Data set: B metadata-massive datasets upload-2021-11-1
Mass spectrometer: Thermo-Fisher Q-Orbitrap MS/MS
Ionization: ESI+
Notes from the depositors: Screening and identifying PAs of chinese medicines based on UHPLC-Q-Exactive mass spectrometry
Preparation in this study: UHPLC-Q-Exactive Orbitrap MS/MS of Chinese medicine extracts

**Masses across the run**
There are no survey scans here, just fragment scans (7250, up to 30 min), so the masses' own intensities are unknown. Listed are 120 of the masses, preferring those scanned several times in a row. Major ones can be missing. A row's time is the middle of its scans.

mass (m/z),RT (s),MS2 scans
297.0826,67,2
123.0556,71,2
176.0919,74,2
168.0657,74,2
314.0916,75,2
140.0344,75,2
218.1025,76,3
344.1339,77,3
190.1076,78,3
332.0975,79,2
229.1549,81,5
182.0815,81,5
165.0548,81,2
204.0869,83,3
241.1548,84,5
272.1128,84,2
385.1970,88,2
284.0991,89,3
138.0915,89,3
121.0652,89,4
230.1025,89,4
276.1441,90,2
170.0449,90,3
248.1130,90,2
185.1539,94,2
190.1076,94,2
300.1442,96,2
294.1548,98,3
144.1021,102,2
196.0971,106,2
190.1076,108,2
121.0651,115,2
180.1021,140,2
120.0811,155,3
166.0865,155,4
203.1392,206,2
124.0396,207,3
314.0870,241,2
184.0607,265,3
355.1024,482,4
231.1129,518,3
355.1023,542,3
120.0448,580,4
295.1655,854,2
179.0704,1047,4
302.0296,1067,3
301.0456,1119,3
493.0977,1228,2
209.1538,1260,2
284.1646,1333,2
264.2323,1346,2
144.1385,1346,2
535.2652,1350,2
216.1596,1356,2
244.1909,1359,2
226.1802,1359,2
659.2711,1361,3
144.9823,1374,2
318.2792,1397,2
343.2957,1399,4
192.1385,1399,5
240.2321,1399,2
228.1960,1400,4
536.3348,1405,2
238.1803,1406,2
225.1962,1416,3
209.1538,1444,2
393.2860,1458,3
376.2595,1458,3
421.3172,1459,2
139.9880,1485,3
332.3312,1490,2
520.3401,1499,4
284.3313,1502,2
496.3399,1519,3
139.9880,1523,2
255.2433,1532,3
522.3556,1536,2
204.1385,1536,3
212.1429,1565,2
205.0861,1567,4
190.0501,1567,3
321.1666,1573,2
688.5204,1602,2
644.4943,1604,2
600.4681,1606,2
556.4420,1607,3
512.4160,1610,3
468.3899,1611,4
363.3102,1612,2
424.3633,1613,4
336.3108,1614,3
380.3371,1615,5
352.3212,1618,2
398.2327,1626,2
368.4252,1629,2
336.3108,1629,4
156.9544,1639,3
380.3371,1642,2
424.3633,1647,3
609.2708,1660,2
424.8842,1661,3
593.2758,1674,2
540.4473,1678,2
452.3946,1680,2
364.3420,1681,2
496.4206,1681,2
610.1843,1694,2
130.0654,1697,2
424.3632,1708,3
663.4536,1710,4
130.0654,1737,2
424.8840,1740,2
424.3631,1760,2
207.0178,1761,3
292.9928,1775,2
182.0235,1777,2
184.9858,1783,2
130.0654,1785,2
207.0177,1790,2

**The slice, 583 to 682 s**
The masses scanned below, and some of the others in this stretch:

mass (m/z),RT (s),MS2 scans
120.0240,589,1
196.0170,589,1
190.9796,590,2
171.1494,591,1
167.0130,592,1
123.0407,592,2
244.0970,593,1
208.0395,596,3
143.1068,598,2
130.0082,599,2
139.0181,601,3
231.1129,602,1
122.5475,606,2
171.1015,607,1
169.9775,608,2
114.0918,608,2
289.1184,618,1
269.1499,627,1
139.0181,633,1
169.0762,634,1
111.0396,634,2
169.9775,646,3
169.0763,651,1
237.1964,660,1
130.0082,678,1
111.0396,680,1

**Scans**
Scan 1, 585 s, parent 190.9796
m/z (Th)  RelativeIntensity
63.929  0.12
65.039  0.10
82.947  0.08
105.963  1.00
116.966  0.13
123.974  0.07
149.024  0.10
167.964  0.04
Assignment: Likely calcium adduct ion: CaC3H7N2O3S+.

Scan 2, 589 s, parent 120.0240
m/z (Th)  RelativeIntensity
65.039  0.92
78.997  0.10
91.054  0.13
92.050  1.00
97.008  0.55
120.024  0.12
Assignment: Unknown.

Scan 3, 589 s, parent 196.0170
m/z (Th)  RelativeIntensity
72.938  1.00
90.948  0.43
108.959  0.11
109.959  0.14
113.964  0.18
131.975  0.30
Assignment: Reads as inorganic or metal-containing ion.

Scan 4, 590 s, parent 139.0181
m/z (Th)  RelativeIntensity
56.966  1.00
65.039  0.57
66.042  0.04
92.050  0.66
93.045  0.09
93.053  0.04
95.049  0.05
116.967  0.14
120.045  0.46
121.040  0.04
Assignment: Low-mass fragments fit 93.045 C5H5N2+, 92.050 C6H6N+.

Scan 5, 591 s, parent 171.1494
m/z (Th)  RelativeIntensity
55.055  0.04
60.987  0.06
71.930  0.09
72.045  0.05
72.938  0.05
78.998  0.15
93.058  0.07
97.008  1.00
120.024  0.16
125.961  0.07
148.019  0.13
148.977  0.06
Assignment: Best ion formula, uncertain: C9H19N2O+. The call may need more than this one scan. Some main peaks are unassigned, so the spectrum may be mixed.

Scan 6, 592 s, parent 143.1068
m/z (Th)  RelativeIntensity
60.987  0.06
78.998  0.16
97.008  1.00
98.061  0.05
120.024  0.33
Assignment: Best ion formula, uncertain: C8H15O2+. The call may need more than this one scan. Some main peaks are unassigned, so the spectrum may be mixed.

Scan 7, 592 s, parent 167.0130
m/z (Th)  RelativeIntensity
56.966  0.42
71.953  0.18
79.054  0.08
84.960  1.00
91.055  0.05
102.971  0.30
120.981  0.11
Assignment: Likely calcium adduct ion: CaC5H7N2O2+.

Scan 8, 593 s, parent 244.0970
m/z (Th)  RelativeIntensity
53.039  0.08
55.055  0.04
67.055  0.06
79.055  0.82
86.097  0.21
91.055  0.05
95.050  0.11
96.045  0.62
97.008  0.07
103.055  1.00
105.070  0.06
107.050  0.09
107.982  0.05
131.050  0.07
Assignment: C14H14NO3+; most likely C14H13NO3 as [M+H]+. No structure assigned.
Peak formulas, by exact mass: 53.039 = C4H5+ | 55.055 = C4H7+ | 67.055 = C5H7+ | 79.055 = C6H7+ | 91.055 = C7H7+ | 95.050 = C6H7O+ | 96.045 = C5H6NO+ | 103.055 = C8H7+ | 105.070 = C8H9+ | 107.050 = C7H7O+ | 131.050 = C9H7O+

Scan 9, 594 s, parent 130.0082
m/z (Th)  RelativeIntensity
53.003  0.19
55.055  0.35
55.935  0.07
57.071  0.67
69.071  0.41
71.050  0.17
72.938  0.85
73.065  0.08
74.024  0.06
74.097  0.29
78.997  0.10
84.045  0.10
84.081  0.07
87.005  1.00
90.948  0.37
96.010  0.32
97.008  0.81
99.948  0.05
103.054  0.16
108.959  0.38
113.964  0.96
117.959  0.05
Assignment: Unknown.

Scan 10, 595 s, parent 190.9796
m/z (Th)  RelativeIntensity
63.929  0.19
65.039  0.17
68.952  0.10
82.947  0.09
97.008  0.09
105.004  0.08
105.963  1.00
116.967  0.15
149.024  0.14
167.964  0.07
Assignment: Likely calcium adduct ion: CaC3H7N2O3S+.

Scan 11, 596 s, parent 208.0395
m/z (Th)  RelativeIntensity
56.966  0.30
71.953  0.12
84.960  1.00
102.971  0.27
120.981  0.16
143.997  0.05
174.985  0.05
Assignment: Reads as inorganic or metal-containing ion.

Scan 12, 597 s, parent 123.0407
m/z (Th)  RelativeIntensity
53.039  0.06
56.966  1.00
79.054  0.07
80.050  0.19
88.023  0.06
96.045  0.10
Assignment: Low-mass fragments fit 53.039 C4H5+.

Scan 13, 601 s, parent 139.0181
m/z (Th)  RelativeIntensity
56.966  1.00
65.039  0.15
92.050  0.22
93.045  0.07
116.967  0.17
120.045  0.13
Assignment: Low-mass fragments fit 92.050 C6H6N+.

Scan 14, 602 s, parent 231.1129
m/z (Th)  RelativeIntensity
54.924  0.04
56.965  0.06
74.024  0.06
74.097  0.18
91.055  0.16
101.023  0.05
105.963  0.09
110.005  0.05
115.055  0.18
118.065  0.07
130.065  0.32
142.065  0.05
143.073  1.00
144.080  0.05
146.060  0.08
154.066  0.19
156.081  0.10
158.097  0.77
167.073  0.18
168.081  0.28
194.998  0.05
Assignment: Neutral formula C13H14N2O2 ([M+H]+); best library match Tetrahydroharman-3-carboxylic acid, SMILES CC1NC(C(=O)O)Cc2c1[nH]c1ccccc21.
Peak formulas, by exact mass: 74.024 = C2H4NO2+ | 91.055 = C7H7+ | 115.055 = C9H7+ | 118.065 = C8H8N+ | 130.065 = C9H8N+ indolylmethyl (quinolinium) | 142.065 = C10H8N+ (C3H7NO2 lost) | 143.073 = C10H9N+• | 146.060 = C9H8NO+ (C4H7NO lost) | 154.066 = C11H8N+ (C2H7NO2 lost) | 156.081 = C11H10N+ (C2H5NO2 lost) | 158.097 = C11H12N+ (C2H3NO2 lost) | 167.073 = C12H9N+• | 168.081 = C12H10N+ (CH5NO2 lost)

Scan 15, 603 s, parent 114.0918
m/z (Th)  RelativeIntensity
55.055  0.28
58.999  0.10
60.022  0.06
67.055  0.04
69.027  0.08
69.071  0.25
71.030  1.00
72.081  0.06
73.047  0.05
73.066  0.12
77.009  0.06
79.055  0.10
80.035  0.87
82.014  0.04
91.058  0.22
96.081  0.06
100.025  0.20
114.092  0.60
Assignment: Ion formula C6H12NO+; adduct and structure open. Some main peaks are unassigned, so the spectrum may be mixed.

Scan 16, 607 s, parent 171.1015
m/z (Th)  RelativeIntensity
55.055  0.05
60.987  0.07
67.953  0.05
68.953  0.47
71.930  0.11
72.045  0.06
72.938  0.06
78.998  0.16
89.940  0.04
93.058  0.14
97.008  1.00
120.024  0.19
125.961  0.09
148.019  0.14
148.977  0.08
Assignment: Best ion formula, uncertain: C9H15O3+. The call may need more than this one scan. Some main peaks are unassigned, so the spectrum may be mixed.

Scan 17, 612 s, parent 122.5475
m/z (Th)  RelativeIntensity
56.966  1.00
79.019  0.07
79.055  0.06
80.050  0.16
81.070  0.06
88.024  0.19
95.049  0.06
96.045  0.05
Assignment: Not annotated.

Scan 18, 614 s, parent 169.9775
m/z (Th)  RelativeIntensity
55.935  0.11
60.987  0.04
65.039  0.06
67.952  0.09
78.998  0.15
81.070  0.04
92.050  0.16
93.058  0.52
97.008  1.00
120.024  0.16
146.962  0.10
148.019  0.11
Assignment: Unassigned.

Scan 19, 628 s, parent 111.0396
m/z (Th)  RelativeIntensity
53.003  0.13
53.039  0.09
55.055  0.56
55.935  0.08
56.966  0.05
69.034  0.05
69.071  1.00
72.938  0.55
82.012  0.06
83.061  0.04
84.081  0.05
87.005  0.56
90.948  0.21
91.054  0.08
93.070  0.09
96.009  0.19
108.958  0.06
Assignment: No confident match or formula.

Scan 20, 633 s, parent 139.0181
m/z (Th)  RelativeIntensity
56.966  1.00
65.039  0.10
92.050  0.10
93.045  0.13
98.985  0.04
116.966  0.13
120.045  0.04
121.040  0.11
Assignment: Low-mass fragments fit 93.045 C5H5N2+, 92.050 C6H6N+, 65.039 C5H5+.

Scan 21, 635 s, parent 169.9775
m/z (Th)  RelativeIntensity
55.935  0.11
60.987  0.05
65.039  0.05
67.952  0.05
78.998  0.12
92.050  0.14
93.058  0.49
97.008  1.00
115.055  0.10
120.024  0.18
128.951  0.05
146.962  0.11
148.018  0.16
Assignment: Unassigned.

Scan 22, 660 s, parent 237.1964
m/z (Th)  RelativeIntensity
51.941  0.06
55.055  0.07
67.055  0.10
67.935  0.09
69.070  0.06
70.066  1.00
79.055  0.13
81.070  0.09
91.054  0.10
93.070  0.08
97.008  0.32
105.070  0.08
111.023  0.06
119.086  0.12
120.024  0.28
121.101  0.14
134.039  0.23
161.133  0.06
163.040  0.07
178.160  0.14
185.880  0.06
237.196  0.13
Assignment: Best ion formula, uncertain: C14H25N2O+.
Peak formulas, by exact mass: 55.055 = C4H7+ | 67.055 = C5H7+ | 69.070 = C5H9+ | 70.066 = C4H8N+ | 79.055 = C6H7+ | 81.070 = C6H9+ | 91.054 = C7H7+ | 93.070 = C7H9+ | 105.070 = C8H9+ | 119.086 = C9H11+ | 121.101 = C9H13+ | 161.133 = C12H17+ (C2H8N2O lost) | 178.160 = C12H20N+ (C2H5NO lost) | 237.196 = C14H25N2O+ precursor

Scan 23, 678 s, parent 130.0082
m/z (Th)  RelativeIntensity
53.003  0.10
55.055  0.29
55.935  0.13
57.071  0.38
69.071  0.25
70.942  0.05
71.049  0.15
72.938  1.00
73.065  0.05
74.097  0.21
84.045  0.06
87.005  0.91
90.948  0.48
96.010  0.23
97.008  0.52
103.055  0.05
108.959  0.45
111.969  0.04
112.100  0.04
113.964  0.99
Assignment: Unknown.

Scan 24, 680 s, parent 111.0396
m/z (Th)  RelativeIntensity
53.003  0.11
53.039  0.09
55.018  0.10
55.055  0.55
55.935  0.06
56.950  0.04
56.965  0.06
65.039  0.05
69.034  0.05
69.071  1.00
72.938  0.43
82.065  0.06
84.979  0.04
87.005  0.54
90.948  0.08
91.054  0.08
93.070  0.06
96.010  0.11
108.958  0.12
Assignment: No annotation.

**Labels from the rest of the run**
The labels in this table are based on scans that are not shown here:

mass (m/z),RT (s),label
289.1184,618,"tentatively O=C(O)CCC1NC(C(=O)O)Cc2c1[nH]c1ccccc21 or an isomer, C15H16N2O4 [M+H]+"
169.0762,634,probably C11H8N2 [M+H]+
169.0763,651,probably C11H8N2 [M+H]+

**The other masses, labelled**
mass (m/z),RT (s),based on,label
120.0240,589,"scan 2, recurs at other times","not assigned (perhaps background, or a peak's tail)"
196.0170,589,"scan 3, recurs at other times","probably an inorganic or metal-containing ion (perhaps background, or a peak's tail)"
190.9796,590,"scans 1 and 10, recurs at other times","probably a calcium adduct ion (perhaps background, or a peak's tail)"
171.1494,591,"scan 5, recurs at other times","tentatively C9H19N2O+ (the spectrum may be mixed) (perhaps background, or a peak's tail)"
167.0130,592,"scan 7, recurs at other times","probably a calcium adduct ion (perhaps background, or a peak's tail)"
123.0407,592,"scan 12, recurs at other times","not assigned (perhaps background, or a peak's tail)"
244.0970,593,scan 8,probably C14H13NO3 [M+H]+
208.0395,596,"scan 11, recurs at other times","probably an inorganic or metal-containing ion (perhaps background, or a peak's tail)"
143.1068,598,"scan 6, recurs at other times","tentatively C8H15O2+ (the spectrum may be mixed) (perhaps background, or a peak's tail)"
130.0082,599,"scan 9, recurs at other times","not assigned (perhaps background, or a peak's tail)"
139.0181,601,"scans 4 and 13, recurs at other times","not assigned (perhaps background, or a peak's tail)"
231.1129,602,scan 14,"putatively Tetrahydroharman-3-carboxylic acid, C13H14N2O2 [M+H]+"
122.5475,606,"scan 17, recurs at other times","not assigned (perhaps background, or a peak's tail)"
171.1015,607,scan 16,tentatively C9H15O3+ (the spectrum may be mixed)
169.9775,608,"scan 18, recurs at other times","not assigned (perhaps background, or a peak's tail)"
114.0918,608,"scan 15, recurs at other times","probably C6H12NO+ (the spectrum may be mixed) (perhaps background, or a peak's tail)"
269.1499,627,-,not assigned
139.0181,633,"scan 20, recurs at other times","not assigned (perhaps background, or a peak's tail)"
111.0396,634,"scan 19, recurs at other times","not assigned (perhaps background, or a peak's tail)"
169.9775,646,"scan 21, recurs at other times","not assigned (perhaps background, or a peak's tail)"
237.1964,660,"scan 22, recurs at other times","tentatively C14H25N2O+ (perhaps background, or a peak's tail)"
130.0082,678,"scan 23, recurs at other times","not assigned (perhaps background, or a peak's tail)"
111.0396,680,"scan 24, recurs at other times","not assigned (perhaps background, or a peak's tail)"